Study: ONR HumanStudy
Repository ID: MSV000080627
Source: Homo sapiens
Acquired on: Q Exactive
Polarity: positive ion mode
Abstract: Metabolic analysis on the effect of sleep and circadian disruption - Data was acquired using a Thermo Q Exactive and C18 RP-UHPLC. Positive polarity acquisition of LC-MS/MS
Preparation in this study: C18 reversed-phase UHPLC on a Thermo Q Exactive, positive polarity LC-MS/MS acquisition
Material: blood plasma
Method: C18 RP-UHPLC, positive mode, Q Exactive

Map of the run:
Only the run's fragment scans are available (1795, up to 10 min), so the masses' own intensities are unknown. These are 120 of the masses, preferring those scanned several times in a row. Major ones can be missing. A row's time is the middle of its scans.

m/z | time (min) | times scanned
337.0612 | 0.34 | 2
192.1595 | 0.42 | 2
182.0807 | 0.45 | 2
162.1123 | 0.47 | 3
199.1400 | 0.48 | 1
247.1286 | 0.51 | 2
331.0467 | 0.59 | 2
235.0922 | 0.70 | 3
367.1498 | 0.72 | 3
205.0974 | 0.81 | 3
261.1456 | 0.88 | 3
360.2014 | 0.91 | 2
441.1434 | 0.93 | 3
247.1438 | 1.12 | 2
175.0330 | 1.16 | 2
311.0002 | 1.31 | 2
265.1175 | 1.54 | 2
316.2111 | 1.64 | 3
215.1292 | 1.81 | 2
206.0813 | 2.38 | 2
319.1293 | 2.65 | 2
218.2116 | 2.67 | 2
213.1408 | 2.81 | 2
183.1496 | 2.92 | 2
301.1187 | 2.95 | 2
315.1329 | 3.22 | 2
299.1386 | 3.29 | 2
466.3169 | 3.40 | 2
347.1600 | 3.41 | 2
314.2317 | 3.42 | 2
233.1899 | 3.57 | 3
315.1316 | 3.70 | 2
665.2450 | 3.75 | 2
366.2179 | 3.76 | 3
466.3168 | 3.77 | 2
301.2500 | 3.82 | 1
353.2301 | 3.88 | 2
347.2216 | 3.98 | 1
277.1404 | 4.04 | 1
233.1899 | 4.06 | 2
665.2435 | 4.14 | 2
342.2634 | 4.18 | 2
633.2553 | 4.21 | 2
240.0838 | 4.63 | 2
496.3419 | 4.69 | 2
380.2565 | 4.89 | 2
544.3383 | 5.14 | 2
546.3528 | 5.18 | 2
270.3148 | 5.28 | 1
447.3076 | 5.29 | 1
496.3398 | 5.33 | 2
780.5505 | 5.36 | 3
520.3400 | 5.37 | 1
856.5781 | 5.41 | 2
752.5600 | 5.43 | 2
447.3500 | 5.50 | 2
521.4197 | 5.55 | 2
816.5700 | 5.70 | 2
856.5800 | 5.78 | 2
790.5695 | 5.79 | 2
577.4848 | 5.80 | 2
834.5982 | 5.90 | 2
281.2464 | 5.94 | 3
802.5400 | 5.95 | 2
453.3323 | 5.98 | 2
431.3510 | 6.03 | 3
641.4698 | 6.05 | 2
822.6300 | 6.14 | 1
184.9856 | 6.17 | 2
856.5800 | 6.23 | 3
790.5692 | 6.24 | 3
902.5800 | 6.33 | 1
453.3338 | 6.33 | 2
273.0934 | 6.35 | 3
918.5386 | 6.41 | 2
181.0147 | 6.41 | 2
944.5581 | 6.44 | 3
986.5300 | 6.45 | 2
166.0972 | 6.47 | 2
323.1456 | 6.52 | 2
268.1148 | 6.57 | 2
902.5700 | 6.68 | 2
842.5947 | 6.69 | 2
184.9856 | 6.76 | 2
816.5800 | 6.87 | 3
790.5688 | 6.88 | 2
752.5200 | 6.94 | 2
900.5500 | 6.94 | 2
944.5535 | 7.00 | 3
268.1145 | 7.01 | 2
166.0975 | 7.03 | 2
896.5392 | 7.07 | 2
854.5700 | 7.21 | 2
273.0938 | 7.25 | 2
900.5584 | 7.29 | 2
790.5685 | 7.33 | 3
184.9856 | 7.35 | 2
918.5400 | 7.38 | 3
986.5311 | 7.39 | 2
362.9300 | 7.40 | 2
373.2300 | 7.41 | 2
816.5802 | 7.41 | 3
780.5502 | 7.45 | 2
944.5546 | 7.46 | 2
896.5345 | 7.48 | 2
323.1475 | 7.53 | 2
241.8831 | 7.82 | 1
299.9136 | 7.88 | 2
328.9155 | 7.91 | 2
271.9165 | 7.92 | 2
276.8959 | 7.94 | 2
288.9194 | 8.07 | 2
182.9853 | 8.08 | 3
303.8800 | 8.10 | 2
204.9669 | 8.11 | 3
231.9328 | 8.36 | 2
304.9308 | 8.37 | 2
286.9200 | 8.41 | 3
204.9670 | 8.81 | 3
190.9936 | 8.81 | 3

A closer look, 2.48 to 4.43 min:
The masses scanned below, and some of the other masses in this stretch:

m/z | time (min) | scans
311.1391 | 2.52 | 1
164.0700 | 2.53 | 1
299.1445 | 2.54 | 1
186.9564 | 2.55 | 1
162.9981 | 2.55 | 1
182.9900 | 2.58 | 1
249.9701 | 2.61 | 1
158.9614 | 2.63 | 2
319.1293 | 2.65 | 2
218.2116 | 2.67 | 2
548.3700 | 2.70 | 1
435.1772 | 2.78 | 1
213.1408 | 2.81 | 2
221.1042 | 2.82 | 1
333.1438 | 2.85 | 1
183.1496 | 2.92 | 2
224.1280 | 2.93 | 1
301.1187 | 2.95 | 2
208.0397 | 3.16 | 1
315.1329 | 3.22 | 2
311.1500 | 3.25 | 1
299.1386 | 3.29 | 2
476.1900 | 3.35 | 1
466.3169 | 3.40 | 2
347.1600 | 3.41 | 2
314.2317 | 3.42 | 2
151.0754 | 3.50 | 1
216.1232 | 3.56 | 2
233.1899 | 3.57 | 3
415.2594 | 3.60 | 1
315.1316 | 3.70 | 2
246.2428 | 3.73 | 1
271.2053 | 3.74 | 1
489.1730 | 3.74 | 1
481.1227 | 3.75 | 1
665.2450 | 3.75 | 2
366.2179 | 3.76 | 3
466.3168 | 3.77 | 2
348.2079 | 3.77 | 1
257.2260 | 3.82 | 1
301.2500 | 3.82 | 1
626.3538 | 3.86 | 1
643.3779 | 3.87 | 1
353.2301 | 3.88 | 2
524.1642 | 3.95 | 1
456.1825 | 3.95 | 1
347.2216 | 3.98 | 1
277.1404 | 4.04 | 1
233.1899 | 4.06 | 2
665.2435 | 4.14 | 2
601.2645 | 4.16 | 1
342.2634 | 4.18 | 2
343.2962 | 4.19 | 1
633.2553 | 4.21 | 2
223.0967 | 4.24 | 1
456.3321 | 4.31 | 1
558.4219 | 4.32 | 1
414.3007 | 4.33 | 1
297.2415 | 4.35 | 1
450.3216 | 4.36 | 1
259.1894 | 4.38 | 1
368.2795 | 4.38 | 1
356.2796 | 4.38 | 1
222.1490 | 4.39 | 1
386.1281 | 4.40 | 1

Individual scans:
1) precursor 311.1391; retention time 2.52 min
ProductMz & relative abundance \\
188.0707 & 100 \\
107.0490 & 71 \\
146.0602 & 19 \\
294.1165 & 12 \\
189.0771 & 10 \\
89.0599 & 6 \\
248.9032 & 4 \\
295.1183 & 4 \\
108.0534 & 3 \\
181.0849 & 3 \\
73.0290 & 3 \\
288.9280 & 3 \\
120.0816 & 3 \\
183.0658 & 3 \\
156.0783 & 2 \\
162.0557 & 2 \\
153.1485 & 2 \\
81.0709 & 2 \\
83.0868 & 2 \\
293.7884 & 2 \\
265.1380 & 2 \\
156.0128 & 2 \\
Ion C18H19N2O3+, likely [M+H]+ of C18H18N2O3; structure open. Estimated probability 0.98.
Fragment ions:
  107.0490 = C7H7O+
  146.0602 = C9H8NO+
  188.0707 = C11H10NO2+
Candidates for C18H18N2O3 [M+H]+, with the chance of each:
  O=C(O)C(Cc1c[nH]c2ccccc12)NCc1ccc(O)cc1: 14%
  other: 86%

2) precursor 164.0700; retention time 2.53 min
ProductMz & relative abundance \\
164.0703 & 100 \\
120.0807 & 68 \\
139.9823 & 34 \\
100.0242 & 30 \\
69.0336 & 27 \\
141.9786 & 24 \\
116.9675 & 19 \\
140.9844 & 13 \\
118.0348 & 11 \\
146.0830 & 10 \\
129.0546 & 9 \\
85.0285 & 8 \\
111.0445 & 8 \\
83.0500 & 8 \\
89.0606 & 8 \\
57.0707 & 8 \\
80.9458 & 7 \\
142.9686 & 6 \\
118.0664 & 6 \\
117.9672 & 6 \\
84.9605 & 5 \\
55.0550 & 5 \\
Best ion formula, uncertain: C9H10NO2+.

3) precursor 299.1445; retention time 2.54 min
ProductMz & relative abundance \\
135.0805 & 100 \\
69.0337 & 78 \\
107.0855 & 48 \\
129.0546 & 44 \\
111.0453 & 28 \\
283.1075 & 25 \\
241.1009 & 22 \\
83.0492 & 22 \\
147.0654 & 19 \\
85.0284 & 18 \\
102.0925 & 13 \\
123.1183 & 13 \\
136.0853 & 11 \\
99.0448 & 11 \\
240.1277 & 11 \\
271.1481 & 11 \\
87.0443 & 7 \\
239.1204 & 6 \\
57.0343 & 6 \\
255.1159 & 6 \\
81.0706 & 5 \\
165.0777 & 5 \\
Low-mass fragments fit 107.0855 C8H11+, 99.0448 C5H7O2+, 87.0443 C4H7O2+, 85.0284 C4H5O2+, 81.0706 C6H9+, 69.0337 C4H5O+, 57.0343 C3H5O+.

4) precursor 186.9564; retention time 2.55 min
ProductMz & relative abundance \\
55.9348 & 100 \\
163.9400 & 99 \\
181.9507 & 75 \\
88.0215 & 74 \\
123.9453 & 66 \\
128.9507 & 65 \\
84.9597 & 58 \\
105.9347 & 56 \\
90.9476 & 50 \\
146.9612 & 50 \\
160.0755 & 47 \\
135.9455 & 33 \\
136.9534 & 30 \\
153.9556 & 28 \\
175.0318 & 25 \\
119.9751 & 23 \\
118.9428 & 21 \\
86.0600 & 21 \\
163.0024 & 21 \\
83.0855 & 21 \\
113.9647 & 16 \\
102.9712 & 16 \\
Reads as inorganic or metal-containing ion. Estimated probability 0.80.

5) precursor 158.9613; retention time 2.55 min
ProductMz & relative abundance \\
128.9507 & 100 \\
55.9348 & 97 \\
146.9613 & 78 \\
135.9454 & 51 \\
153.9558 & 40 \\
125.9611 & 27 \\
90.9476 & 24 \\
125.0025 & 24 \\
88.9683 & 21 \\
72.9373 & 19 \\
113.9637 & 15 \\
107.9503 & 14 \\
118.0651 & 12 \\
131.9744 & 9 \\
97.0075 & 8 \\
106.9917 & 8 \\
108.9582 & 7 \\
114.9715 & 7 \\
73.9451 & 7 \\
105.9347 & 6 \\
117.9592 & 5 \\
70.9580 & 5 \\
Reads as salt cluster ion. Estimated probability 0.80.

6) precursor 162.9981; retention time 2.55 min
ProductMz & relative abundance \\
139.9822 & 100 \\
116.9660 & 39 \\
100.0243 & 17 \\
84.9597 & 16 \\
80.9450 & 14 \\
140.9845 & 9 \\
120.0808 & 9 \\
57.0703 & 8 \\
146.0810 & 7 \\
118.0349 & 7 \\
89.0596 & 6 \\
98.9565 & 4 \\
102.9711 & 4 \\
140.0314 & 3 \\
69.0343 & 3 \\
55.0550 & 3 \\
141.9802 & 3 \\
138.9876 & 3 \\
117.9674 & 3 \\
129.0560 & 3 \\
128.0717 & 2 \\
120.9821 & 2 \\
Reads as inorganic or metal-containing ion. A better scan would help confirm this. Estimated probability 0.78.

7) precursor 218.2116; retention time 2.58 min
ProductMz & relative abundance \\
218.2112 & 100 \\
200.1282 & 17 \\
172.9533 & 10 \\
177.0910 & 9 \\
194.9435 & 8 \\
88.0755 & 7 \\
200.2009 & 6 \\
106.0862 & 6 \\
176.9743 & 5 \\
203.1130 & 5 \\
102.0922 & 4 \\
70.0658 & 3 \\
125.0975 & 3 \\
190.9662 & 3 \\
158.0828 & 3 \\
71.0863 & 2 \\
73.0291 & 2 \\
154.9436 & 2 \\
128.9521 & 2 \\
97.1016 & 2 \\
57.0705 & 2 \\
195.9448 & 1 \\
Best ion formula, uncertain: C12H28NO2+. A better scan would help confirm this.

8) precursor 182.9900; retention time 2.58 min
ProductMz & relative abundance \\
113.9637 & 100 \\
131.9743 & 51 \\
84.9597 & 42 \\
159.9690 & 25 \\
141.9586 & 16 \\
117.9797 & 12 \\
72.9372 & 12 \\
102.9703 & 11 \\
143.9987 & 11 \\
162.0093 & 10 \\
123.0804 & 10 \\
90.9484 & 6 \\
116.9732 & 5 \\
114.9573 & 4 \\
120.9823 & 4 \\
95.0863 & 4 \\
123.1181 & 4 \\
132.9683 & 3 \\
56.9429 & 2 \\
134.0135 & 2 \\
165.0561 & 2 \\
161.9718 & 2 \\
Reads as inorganic or metal-containing ion. Estimated probability 0.80.

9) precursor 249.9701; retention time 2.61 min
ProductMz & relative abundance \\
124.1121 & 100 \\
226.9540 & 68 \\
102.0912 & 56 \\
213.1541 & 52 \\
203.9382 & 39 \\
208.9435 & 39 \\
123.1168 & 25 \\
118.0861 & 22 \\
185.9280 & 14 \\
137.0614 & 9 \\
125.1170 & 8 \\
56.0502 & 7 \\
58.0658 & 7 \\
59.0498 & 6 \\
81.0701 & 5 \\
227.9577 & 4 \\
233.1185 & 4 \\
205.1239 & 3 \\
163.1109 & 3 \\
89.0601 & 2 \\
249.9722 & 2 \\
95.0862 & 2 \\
Reads as inorganic or metal-containing ion. A better scan would help confirm this. Estimated probability 0.78.

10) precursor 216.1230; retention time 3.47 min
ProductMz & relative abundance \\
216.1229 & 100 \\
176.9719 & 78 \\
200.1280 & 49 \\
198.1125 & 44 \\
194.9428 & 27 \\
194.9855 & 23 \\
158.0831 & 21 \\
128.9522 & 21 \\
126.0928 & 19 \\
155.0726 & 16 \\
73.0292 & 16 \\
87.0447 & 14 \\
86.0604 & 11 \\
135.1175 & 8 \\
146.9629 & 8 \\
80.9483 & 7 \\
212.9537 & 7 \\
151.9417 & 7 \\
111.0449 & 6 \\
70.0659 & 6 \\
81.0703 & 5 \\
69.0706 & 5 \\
Best ion formula, uncertain: C10H18NO4+.

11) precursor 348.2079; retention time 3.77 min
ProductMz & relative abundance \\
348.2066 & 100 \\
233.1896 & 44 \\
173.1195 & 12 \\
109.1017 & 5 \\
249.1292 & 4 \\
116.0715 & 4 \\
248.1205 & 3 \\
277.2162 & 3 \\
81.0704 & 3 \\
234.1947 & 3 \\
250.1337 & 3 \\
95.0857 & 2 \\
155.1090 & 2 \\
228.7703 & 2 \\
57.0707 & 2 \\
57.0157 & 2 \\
Best ion formula, uncertain: C22H26N3O+. Another ion of the same compound would help confirm this.

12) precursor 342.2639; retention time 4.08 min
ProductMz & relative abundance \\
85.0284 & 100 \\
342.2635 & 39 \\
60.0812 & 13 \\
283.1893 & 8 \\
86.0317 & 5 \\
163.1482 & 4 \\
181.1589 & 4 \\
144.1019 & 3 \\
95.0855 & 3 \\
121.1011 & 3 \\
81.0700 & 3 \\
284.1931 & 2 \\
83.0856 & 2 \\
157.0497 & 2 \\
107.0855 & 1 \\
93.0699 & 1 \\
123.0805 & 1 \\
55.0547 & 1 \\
[M+H]+ of CAR 12:1, C19H35NO4 (rule-based lipid annotation). Double-bond position and branching are not determined.
Fragment ions:
  60.0812 = C3H10N+
  85.0284 = C4H5O2+
  163.1482 = C12H19+
  283.1893 = C16H27O4+ (C3H9N lost)
  342.2635 = precursor

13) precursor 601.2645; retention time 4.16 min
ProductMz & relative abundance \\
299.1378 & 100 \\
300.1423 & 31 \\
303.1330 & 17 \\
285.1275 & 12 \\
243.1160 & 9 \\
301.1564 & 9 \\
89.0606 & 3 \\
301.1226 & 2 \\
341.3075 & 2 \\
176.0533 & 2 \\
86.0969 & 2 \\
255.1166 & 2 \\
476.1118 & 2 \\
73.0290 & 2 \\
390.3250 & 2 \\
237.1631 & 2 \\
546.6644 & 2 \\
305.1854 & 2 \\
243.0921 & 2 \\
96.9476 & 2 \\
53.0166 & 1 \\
The ion is C33H37N4O7+. Estimated probability 0.95. Likely class: Tetrapyrroles and derivatives.
Fragment ions:
  243.1160 = C19H15+
  285.1275 = C21H17O+
  299.1378 = C17H19N2O3+
  303.1330 = C16H19N2O4+

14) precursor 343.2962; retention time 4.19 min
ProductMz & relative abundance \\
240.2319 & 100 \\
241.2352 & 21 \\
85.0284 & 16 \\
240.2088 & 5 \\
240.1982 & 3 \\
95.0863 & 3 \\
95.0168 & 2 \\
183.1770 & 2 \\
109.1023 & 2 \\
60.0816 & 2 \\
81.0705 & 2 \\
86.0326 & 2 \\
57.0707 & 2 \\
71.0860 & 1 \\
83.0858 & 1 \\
The ion is C19H39N2O3+. Estimated probability 1.00. Likely class: Carboxylic acids and derivatives.
Fragment ions:
  85.0284 = C4H5O2+
  240.2319 = C15H30NO+

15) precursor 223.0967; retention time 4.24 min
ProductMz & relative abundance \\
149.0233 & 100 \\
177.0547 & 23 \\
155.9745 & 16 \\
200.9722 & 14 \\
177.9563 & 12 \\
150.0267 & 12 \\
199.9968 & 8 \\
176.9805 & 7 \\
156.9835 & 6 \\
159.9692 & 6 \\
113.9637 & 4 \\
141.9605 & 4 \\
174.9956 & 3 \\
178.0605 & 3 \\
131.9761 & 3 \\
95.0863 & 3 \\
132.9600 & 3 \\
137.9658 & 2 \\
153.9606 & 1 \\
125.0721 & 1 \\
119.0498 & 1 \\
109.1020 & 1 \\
C12H14O4, seen as [M+H]+; assigned to Diethyl phthalate, CCOC(=O)c1ccccc1C(=O)OCC. Estimated probability 0.93. Likely class: Benzene and substituted derivatives.
Fragment ions:
  149.0233 = C8H5O3+ (C4H10O lost)
  177.0547 = C10H9O3+ (C2H6O lost)
Candidates for C12H14O4 [M+H]+, with the chance of each:
  Diethyl phthalate, CCOC(=O)c1ccccc1C(=O)OCC: 93%
  other: 7%

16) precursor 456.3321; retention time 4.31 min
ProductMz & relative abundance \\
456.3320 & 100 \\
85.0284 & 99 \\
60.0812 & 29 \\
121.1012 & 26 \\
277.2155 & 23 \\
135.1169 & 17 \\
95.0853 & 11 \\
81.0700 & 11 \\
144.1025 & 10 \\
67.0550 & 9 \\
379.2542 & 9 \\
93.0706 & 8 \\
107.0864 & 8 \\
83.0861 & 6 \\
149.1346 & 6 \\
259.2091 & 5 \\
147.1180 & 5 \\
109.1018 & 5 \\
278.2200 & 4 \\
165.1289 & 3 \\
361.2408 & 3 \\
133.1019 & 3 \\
acylcarnitine; CAR 18:2;O2; C25H45NO6; [M+H]+.
Fragment ions:
  60.0812 = C3H10N+
  67.0550 = C5H7+
  81.0700 = C6H9+
  83.0861 = C6H11+
  85.0284 = C4H5O2+
  93.0706 = C7H9+
  95.0853 = C7H11+
  107.0864 = C8H11+
  109.1018 = C8H13+
  121.1012 = C9H13+
  135.1169 = C10H15+
  144.1025 = C7H14NO2+
  277.2155 = C18H29O2+
  456.3320 = precursor

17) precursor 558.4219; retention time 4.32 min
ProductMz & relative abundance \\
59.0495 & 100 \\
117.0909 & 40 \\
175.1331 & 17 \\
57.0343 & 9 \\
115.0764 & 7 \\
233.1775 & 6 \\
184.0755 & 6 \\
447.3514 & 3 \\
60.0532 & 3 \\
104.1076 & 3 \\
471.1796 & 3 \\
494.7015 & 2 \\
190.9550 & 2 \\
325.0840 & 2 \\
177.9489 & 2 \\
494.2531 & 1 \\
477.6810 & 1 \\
C27H56O10, seen as [M+NH4]+; assigned to PPG (9), CC(O)COC(C)COC(C)COC(C)COC(C)COC(C)COC(C)COC(C)COC(C)CO. Estimated probability 0.96. Likely class: Organooxygen compounds.
Fragment ions:
  57.0343 = C3H5O+
  59.0495 = C3H7O+
  117.0909 = C6H13O2+
  175.1331 = C9H19O3+
  184.0755 = C12H10NO+
Candidates for C27H56O10 [M+NH4]+, with the chance of each:
  PPG (9), CC(O)COC(C)COC(C)COC(C)COC(C)COC(C)COC(C)COC(C)COC(C)CO: 96%
  other: 4%

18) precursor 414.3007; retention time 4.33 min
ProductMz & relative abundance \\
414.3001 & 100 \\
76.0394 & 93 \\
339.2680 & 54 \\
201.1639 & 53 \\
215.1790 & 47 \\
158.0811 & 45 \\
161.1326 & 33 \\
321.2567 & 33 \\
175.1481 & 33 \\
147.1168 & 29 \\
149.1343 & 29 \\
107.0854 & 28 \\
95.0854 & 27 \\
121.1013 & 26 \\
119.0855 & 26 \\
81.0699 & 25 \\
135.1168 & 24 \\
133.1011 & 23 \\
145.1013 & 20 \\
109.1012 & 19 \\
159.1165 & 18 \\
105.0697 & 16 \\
The ion is C26H40NO3+. Estimated probability 1.00. Likely class: Steroids and steroid derivatives. Possibly formed in the source.
Fragment ions:
  76.0394 = C2H6NO2+
  81.0699 = C6H9+
  95.0854 = C7H11+
  105.0697 = C8H9+
  107.0854 = C8H11+
  109.1012 = C8H13+
  119.0855 = C9H11+
  121.1013 = C9H13+
  133.1011 = C10H13+
  135.1168 = C10H15+
  145.1013 = C11H13+
  147.1168 = C11H15+
  158.0811 = C7H12NO3+
  159.1165 = C12H15+
  161.1326 = C12H17+
  175.1481 = C13H19+
  201.1639 = C15H21+
  215.1790 = C16H23+
  321.2567 = C24H33+ (C2H7NO3 lost)
  339.2680 = C24H35O+ (C2H5NO2 lost)
  414.3001 = precursor

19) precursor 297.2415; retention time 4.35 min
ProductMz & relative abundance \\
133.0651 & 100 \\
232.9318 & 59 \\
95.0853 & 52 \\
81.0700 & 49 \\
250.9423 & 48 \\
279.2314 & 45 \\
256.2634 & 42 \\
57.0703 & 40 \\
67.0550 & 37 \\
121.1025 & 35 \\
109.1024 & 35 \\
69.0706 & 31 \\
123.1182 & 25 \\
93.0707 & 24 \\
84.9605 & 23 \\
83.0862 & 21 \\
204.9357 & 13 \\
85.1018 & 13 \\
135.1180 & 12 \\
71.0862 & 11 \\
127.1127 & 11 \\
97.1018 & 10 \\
The ion is C18H33O3+. Estimated probability 1.00.
Fragment ions:
  57.0703 = C4H9+
  67.0550 = C5H7+
  69.0706 = C5H9+
  71.0862 = C5H11+
  81.0700 = C6H9+
  83.0862 = C6H11+
  85.1018 = C6H13+
  93.0707 = C7H9+
  95.0853 = C7H11+
  97.1018 = C7H13+
  127.1127 = C8H15O+
  133.0651 = C9H9O+
  279.2314 = C18H31O2+ (H2O lost)

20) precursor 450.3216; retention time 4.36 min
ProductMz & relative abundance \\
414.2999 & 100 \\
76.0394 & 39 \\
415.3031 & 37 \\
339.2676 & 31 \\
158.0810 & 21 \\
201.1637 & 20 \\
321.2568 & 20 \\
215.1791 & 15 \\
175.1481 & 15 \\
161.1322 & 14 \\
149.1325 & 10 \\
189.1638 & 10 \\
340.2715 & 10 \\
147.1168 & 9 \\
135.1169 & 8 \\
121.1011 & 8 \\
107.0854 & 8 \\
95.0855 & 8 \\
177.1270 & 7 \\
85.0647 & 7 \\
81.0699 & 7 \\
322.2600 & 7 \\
Level 2: Glycoursodeoxycholic acid | C26H43NO5 | [M+H]+ | CC(CCC(=O)NCC(=O)O)C1CCC2C3C(O)CC4CC(O)CCC4(C)C3CCC12C Regioisomers cannot be ruled out by MS2. Belongs to Lipids and lipid-like molecules / Steroids and steroid derivatives.
Fragment ions:
  76.0394 = C2H6NO2+
  81.0699 = C6H9+
  85.0647 = C5H9O+
  95.0855 = C7H11+
  107.0854 = C8H11+
  121.1011 = C9H13+
  135.1169 = C10H15+
  147.1168 = C11H15+
  149.1325 = C11H17+
  158.0810 = C7H12NO3+
  161.1322 = C12H17+
  175.1481 = C13H19+
  177.1270 = C12H17O+
  189.1638 = C14H21+
  201.1637 = C15H21+
  215.1791 = C16H23+
  321.2568 = C24H33+
  339.2676 = C24H35O+
  414.2999 = C26H40NO3+ (2 H2O lost)

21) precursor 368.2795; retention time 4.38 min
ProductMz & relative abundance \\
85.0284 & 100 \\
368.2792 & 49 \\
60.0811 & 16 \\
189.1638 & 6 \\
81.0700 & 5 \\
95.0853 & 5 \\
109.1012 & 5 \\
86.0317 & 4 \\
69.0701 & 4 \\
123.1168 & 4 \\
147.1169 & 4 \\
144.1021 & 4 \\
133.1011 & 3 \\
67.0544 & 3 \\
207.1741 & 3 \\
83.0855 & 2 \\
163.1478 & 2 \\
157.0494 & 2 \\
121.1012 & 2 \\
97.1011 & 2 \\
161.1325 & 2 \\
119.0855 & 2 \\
Level 3: CAR 14:2 | C21H37NO4 | [M+H]+.
Fragment ions:
  60.0811 = C3H10N+
  69.0701 = C5H9+
  81.0700 = C6H9+
  85.0284 = C4H5O2+
  95.0853 = C7H11+
  109.1012 = C8H13+
  123.1168 = C9H15+
  147.1169 = C11H15+
  189.1638 = C14H21+
  368.2792 = precursor

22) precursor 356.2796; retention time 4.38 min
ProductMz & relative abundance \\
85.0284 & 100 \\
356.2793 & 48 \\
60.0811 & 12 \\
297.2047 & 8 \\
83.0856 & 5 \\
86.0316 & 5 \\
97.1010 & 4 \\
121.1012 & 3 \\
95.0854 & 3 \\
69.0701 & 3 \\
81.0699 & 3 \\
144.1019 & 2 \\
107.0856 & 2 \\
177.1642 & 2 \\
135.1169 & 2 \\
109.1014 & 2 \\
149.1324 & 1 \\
[M+H]+ of CAR 13:1, C20H37NO4 (rule-based lipid annotation). The chain is known only by its carbons and double bonds.
Fragment ions:
  60.0811 = C3H10N+
  83.0856 = C6H11+
  85.0284 = C4H5O2+
  97.1010 = C7H13+
  297.2047 = C17H29O4+ (C3H9N lost)
  356.2793 = precursor

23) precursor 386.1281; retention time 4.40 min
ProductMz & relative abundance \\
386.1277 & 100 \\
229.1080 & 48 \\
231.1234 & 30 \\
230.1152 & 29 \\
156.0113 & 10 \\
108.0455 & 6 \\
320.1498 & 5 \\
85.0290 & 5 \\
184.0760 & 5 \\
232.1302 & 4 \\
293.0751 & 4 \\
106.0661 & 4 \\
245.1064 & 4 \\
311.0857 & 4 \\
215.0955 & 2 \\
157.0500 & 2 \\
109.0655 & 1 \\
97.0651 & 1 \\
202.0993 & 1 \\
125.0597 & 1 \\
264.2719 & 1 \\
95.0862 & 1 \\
The ion is C18H20N5O3S+. Estimated probability 1.00. Likely class: Benzene and substituted derivatives.
Fragment ions:
  85.0290 = C4H5O2+
  106.0661 = C7H8N+
  156.0113 = C6H6NO2S+
  229.1080 = C12H13N4O+
  230.1152 = C12H14N4O+•
  231.1234 = C12H15N4O+
  293.0751 = C17H13N2OS+ (CH7N3O2 lost)
  311.0857 = C17H15N2O2S+ (CH5N3O lost)
  320.1498 = C18H18N5O+ (H2O2S lost)
  386.1277 = precursor

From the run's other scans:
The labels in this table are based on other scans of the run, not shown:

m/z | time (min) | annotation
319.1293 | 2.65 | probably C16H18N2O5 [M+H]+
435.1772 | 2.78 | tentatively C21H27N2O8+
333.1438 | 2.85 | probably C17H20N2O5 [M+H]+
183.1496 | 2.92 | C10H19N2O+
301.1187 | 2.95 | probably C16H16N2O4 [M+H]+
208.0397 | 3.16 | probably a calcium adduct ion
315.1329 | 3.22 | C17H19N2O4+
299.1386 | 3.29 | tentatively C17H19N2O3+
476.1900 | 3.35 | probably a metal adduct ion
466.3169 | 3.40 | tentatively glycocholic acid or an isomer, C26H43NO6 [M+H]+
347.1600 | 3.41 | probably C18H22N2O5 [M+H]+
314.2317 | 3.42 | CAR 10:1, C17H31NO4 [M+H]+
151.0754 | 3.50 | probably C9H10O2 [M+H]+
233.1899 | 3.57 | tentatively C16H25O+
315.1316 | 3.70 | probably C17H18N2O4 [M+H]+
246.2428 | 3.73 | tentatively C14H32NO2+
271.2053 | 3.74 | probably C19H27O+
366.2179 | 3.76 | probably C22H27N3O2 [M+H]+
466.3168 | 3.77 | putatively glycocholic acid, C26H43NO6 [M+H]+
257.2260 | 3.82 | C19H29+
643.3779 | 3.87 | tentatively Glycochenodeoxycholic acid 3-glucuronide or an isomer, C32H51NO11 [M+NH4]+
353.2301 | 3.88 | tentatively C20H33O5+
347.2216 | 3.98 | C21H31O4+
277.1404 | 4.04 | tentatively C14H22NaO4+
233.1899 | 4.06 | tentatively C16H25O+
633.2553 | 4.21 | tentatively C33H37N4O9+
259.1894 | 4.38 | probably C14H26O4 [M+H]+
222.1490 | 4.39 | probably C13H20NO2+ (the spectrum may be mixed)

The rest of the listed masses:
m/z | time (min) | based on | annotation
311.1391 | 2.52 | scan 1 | probably C18H18N2O3 [M+H]+
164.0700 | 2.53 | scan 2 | tentatively C9H10NO2+
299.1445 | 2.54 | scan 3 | unlabelled
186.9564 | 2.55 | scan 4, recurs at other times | probably an inorganic or metal-containing ion (perhaps background, or a peak's tail)
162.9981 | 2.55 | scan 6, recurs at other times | probably an inorganic or metal-containing ion (perhaps background, or a peak's tail)
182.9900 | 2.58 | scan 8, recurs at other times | probably an inorganic or metal-containing ion (perhaps background, or a peak's tail)
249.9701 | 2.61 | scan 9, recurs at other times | probably an inorganic or metal-containing ion (perhaps background, or a peak's tail)
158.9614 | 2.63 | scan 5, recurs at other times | probably a salt cluster ion (perhaps background, or a peak's tail)
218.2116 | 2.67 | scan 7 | tentatively C12H28NO2+
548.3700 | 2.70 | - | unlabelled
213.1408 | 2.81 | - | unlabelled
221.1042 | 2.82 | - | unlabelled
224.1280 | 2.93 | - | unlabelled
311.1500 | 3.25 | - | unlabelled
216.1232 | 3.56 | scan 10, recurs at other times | tentatively C10H18NO4+ (perhaps background, or a peak's tail)
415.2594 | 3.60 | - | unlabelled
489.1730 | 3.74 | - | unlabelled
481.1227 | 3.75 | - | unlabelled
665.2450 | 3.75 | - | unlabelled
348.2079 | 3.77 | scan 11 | tentatively C22H26N3O+
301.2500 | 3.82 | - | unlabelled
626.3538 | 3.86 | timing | probably [M+H]+ of the molecule that gives 643.3779 (tentatively Glycochenodeoxycholic acid 3-glucuronide or an isomer)
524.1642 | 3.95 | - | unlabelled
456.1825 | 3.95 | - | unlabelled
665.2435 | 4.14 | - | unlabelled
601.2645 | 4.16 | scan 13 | C33H37N4O7+
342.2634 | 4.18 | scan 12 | CAR 12:1, C19H35NO4 [M+H]+
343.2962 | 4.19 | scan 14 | C19H39N2O3+
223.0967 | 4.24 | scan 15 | Diethyl phthalate, C12H14O4 [M+H]+, usually a lab contaminant
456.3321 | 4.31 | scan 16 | CAR 18:2;O2, C25H45NO6 [M+H]+
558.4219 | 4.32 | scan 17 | PPG (9), C27H56O10 [M+NH4]+, usually a lab contaminant
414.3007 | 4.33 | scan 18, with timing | probably [M+H-2H2O]+ of the molecule that gives 450.3216 (putatively Glycoursodeoxycholic acid)
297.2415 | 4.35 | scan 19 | C18H33O3+
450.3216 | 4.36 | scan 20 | putatively Glycoursodeoxycholic acid, C26H43NO5 [M+H]+
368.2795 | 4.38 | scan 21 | CAR 14:2, C21H37NO4 [M+H]+
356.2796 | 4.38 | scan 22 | CAR 13:1, C20H37NO4 [M+H]+
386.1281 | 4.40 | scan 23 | C18H20N5O3S+

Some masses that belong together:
- At 3.87 min, 2 masses probably come from one molecule, tentatively Glycochenodeoxycholic acid 3-glucuronide or an isomer (C32H51NO11): 643.3779 [M+NH4]+ and 626.3538 [M+H]+.
- At 4.36 min, 2 masses probably come from one molecule, putatively Glycoursodeoxycholic acid (C26H43NO5): 450.3216 [M+H]+ and 414.3007 [M+H-2H2O]+.